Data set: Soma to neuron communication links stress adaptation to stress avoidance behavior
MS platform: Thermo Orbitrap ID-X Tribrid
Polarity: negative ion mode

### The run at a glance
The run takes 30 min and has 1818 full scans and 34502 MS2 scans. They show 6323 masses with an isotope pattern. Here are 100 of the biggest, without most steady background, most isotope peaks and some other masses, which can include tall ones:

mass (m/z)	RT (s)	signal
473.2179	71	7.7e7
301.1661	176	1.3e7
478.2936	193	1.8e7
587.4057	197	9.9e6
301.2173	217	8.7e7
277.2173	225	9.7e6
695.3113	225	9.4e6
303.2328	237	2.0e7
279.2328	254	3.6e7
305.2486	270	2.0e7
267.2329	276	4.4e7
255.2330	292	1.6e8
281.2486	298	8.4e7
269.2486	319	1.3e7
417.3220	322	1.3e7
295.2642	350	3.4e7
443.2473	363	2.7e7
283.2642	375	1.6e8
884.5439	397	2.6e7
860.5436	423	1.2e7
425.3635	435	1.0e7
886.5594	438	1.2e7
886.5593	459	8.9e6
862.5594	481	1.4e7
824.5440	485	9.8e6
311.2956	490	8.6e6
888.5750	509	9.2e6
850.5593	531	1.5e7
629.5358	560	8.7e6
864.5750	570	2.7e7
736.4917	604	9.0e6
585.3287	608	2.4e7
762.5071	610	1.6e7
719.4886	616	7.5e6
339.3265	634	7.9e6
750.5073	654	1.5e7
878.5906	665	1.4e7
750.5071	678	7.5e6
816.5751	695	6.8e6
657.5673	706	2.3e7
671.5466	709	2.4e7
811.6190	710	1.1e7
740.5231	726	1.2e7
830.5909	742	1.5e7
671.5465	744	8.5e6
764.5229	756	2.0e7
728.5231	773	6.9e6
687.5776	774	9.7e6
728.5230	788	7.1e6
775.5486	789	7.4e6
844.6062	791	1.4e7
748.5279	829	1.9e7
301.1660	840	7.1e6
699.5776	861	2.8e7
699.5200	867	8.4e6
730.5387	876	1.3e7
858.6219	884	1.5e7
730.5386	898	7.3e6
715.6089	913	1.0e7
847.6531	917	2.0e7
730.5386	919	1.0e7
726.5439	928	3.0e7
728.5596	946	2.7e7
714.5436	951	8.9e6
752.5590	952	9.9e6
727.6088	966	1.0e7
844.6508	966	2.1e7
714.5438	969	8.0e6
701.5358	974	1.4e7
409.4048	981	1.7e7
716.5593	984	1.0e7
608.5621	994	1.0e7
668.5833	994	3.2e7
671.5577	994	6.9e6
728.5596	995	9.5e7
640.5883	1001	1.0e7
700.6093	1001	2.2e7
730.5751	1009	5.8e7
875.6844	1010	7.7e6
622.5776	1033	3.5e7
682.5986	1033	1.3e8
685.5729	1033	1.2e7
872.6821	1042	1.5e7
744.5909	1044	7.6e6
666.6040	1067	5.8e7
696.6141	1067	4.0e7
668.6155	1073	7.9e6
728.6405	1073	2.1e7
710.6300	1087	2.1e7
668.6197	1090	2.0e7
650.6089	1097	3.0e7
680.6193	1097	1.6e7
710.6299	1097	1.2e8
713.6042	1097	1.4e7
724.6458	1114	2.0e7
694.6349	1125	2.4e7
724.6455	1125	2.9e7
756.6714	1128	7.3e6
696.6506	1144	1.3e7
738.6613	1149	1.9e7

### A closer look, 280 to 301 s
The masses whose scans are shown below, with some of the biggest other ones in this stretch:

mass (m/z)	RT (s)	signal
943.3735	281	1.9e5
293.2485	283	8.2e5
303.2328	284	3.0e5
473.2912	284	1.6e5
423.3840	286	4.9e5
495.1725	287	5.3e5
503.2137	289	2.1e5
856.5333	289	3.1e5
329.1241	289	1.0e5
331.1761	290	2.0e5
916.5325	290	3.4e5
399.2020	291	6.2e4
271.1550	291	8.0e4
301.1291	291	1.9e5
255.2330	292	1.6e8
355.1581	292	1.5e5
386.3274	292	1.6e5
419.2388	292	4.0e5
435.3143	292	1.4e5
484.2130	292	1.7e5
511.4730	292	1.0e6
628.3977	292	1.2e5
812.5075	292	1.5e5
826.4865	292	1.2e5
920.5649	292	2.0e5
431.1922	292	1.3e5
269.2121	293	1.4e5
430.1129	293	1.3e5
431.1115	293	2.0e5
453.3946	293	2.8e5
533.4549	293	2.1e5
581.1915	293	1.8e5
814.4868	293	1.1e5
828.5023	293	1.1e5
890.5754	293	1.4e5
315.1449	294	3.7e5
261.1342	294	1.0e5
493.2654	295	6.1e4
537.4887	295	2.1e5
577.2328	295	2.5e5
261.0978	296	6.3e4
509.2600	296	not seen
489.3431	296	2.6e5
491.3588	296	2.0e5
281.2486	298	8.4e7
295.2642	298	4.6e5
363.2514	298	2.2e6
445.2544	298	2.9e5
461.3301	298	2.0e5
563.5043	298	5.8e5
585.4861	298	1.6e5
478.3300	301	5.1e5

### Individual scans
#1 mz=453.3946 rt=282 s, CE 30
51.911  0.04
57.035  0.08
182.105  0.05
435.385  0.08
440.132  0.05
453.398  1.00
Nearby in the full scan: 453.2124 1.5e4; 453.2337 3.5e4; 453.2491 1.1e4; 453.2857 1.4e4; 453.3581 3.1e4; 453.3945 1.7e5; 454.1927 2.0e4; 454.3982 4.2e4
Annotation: The ion is C28H53O4-. Estimated probability 0.96.
Annotated peaks: 57.035 = C3H5O-; 435.385 = C28H51O3- loss of H2O; 453.398 = precursor

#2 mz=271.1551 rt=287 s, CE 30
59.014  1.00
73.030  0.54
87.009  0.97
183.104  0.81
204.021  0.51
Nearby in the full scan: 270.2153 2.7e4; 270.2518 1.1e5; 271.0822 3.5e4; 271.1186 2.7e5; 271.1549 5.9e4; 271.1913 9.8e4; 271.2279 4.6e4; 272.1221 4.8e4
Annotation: Best ion formula, uncertain: C14H23O5-. Estimated probability 0.62. The spectrum may be mixed.
Annotated peaks: 59.014 = C2H3O2-; 73.030 = C3H5O2- loss of C11H18O3; 87.009 = C3H3O3- loss of C11H20O2

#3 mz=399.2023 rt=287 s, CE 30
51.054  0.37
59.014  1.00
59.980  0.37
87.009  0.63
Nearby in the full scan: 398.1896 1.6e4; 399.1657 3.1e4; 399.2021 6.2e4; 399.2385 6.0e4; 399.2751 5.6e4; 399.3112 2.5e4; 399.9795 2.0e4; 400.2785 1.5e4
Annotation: Best ion formula, uncertain: C20H31O8-. Estimated probability 0.86. The spectrum may be mixed.
Annotated peaks: 59.014 = C2H3O2-; 87.009 = C3H3O3-

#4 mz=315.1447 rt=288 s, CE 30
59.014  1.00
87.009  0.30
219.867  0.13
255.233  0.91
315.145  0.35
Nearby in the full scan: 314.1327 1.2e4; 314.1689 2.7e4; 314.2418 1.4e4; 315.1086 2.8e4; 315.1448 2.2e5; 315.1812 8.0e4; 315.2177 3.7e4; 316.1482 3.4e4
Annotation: Best ion formula, uncertain: C15H23O7-. This ion alone may not settle the call. Estimated probability 0.89.
Annotated peaks: 59.014 = C2H3O2-; 87.009 = C3H3O3-; 315.145 = precursor

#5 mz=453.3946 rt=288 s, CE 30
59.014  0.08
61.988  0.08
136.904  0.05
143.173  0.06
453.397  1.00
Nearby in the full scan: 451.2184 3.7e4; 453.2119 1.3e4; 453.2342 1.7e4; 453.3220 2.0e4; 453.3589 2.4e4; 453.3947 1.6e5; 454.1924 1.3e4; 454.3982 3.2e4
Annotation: Best ion formula, uncertain: C28H53O4-. This scan alone may not settle the call.

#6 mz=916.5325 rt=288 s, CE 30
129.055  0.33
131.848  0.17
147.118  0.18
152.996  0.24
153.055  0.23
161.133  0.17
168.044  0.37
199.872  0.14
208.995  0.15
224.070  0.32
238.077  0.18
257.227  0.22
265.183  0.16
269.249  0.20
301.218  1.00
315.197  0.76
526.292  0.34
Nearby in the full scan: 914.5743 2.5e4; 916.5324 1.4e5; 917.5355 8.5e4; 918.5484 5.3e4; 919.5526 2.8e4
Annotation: Best ion formula, uncertain: C48H80NNaO12P-. This ion alone may not settle the call. Estimated probability 0.74.
Annotated peaks: 129.055 = C6H9O3-; 147.118 = C11H15-; 153.055 = C8H9O3-; 161.133 = C12H17-; 257.227 = C19H29-; 265.183 = C19H23N-•; 269.249 = C17H33O2-; 315.197 = C20H27O3-; 526.292 = C25H46NNaO7P-

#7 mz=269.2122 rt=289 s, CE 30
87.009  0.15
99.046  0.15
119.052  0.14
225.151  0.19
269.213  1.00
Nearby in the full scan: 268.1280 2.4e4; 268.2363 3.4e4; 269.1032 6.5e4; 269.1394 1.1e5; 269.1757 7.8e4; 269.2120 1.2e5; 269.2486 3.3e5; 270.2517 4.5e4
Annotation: Best ion formula, uncertain: C16H29O3-. The spectrum may be mixed.

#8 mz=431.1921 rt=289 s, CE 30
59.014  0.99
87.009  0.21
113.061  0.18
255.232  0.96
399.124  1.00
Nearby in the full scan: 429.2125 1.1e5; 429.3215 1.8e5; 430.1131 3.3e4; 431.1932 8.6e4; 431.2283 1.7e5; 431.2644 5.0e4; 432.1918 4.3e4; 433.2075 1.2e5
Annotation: Best ion formula, uncertain: C20H31O10-. This scan alone may not settle the call. The spectrum may be mixed.

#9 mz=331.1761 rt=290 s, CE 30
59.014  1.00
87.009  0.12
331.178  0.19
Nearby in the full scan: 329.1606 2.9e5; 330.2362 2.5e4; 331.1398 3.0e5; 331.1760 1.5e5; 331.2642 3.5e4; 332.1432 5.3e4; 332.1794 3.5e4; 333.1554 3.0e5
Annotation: Best ion formula, uncertain: C16H27O7-. Estimated probability 0.66. The spectrum may be mixed.
Annotated peaks: 59.014 = C2H3O2-; 87.009 = C3H3O3-; 331.178 = precursor

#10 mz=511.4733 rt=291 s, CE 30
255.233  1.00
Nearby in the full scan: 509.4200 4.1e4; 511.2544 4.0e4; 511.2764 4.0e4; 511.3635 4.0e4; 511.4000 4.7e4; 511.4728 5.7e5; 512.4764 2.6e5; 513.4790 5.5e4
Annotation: The ion is C32H63O4-. Estimated probability 0.99.
Annotated peaks: 255.233 = C16H31O2-

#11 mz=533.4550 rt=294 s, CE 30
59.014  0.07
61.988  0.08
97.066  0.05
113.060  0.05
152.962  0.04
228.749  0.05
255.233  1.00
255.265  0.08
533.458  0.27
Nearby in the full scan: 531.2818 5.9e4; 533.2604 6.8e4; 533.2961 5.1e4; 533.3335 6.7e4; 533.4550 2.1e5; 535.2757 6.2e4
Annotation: The ion is C32H62NaO4-. This ion alone may not settle the call. Estimated probability 0.97.
Annotated peaks: 59.014 = C2H3O2-; 97.066 = C6H9O-; 113.060 = C6H9O2-; 255.233 = C16H31O2-; 533.458 = precursor

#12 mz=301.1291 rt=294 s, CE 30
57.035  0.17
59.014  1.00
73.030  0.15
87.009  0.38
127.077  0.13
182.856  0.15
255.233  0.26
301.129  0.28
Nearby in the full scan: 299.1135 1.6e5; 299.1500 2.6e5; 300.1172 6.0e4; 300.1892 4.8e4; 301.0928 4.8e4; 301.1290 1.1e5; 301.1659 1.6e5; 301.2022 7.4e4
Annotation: The ion is C14H21O7-. Estimated probability 0.99.
Annotated peaks: 57.035 = C3H5O-; 59.014 = C2H3O2-; 73.030 = C3H5O2-; 87.009 = C3H3O3-; 127.077 = C7H11O2- loss of C7H10O5; 301.129 = precursor

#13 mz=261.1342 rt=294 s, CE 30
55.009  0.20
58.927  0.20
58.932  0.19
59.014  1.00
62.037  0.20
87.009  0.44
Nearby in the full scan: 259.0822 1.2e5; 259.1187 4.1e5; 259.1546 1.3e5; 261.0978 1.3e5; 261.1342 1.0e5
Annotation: The ion is C12H21O6-. Estimated probability 0.92.
Annotated peaks: 59.014 = C2H3O2-; 87.009 = C3H3O3- loss of C9H18O3

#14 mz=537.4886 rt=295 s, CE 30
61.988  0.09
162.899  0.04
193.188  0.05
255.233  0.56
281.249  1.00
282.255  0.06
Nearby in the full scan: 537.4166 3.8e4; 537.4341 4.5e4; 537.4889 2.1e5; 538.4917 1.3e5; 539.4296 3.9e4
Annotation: The ion is C34H65O4-. Estimated probability 0.99.
Annotated peaks: 255.233 = C16H31O2-; 281.249 = C18H33O2-

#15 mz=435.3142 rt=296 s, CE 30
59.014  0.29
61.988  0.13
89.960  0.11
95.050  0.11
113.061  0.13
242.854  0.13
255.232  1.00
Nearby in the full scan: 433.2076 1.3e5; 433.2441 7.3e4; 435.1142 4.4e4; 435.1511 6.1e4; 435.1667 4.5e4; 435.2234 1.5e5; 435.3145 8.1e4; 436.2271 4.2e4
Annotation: Unknown. The spectrum may be mixed.

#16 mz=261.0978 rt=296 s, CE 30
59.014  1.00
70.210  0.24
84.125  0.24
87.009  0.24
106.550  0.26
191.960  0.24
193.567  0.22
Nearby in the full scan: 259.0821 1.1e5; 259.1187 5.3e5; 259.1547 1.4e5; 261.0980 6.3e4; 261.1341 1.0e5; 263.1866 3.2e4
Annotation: Best ion formula, uncertain: C11H17O7-. Estimated probability 0.80. The spectrum may be mixed.
Ranked candidates for C10H16O5 [M+HCOO]-: 22% Decarestrictine D, CC1CC(O)C=CC(O)C(O)CC(=O)O1; 78% something else
Annotated peaks: 59.014 = C2H3O2-; 87.009 = C3H3O3- loss of C8H14O4

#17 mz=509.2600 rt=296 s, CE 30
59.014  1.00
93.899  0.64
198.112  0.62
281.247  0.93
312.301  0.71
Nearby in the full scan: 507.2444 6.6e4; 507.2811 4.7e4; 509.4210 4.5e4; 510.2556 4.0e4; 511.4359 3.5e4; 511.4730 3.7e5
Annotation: Best ion formula, uncertain: C23H41O12-. This ion alone may not settle the call.

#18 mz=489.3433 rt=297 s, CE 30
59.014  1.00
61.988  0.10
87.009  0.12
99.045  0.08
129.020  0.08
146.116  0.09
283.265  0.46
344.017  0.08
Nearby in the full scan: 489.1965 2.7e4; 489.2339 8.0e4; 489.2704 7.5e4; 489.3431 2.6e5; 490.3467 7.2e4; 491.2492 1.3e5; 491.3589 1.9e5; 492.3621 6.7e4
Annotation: Candidate ion formulas, none certain: C26H49O8- 0.81. Under C26H49O8-: assigned product ions: 283.265 C18H35O2-, 129.020 C5H5O4-, 99.045 C5H7O2-, 87.009 C3H3O3-, 59.014 C2H3O2-.

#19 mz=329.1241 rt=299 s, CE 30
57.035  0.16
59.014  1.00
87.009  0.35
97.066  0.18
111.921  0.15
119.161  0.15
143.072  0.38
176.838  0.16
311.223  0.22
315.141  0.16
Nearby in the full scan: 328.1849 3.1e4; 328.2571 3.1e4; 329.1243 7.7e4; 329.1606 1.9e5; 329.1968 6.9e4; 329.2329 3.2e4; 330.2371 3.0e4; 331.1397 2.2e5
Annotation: Best ion formula, uncertain: C15H21O8-. This scan alone may not settle the call. Estimated probability 0.84. The spectrum may be mixed.
Annotated peaks: 57.035 = C3H5O-; 59.014 = C2H3O2-; 87.009 = C3H3O3-; 97.066 = C6H9O-; 143.072 = C7H11O3- loss of C8H10O5

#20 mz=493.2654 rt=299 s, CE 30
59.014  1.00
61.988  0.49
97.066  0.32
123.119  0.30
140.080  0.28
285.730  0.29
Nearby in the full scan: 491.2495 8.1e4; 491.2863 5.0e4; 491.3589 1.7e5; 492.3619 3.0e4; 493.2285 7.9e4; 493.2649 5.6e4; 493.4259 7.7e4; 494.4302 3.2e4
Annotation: Best ion formula, uncertain: C23H41O11-. This ion alone may not settle the call. Estimated probability 0.61. The spectrum may be mixed.
Annotated peaks: 59.014 = C2H3O2-; 97.066 = C6H9O-; 123.119 = C9H15-

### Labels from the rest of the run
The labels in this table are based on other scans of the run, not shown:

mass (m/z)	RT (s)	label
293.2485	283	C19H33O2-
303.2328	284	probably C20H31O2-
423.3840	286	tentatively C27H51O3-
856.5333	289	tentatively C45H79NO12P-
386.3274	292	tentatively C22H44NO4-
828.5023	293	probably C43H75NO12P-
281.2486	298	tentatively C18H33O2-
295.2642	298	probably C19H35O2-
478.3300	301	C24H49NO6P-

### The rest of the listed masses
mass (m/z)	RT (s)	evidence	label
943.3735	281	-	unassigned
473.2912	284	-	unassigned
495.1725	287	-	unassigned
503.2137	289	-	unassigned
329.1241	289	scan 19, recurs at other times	tentatively C15H21O8- (the spectrum may be mixed) (perhaps background, or a peak's tail)
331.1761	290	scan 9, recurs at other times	tentatively C16H27O7- (the spectrum may be mixed) (perhaps background, or a peak's tail)
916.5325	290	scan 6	tentatively C48H80NNaO12P-
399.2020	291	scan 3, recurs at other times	tentatively C20H31O8- (the spectrum may be mixed) (perhaps background, or a peak's tail)
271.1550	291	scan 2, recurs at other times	tentatively C14H23O5- (the spectrum may be mixed) (perhaps background, or a peak's tail)
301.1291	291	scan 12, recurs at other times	C14H21O7- (perhaps background, or a peak's tail)
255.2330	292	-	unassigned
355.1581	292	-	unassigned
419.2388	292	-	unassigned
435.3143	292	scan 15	unassigned
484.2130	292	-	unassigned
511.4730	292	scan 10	C32H63O4-
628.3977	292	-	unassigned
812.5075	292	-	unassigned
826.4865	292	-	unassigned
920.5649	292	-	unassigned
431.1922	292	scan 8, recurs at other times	tentatively C20H31O10- (the spectrum may be mixed) (perhaps background, or a peak's tail)
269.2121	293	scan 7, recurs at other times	tentatively C16H29O3- (the spectrum may be mixed) (perhaps background, or a peak's tail)
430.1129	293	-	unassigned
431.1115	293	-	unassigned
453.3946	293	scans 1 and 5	C28H53O4-
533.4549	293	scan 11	probably C32H62NaO4-
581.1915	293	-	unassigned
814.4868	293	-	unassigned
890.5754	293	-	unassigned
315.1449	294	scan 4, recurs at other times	tentatively C15H23O7- (perhaps background, or a peak's tail)
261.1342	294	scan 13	C12H21O6-
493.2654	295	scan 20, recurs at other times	tentatively C23H41O11- (the spectrum may be mixed) (perhaps background, or a peak's tail)
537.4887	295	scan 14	C34H65O4-
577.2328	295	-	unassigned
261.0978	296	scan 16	tentatively C11H17O7- (the spectrum may be mixed)
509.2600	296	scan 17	tentatively C23H41O12- (not in the survey scan, so doubtful)
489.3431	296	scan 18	unassigned
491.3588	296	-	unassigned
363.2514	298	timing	probably [M-H+CH3COONa]- of the molecule that gives 281.2486 (tentatively C18H34O2)
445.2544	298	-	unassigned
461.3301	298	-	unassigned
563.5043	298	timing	probably [2M-H]- of the molecule that gives 281.2486 (tentatively C18H34O2)
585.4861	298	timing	probably [2M+Na-2H]- of the molecule that gives 281.2486 (tentatively C18H34O2)

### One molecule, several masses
- At 298 s, 4 masses probably come from one molecule, C18H34O2: 281.2486 [M-H]-, 363.2514 [M-H+CH3COONa]-, 563.5043 [2M-H]- and 585.4861 [2M+Na-2H]-.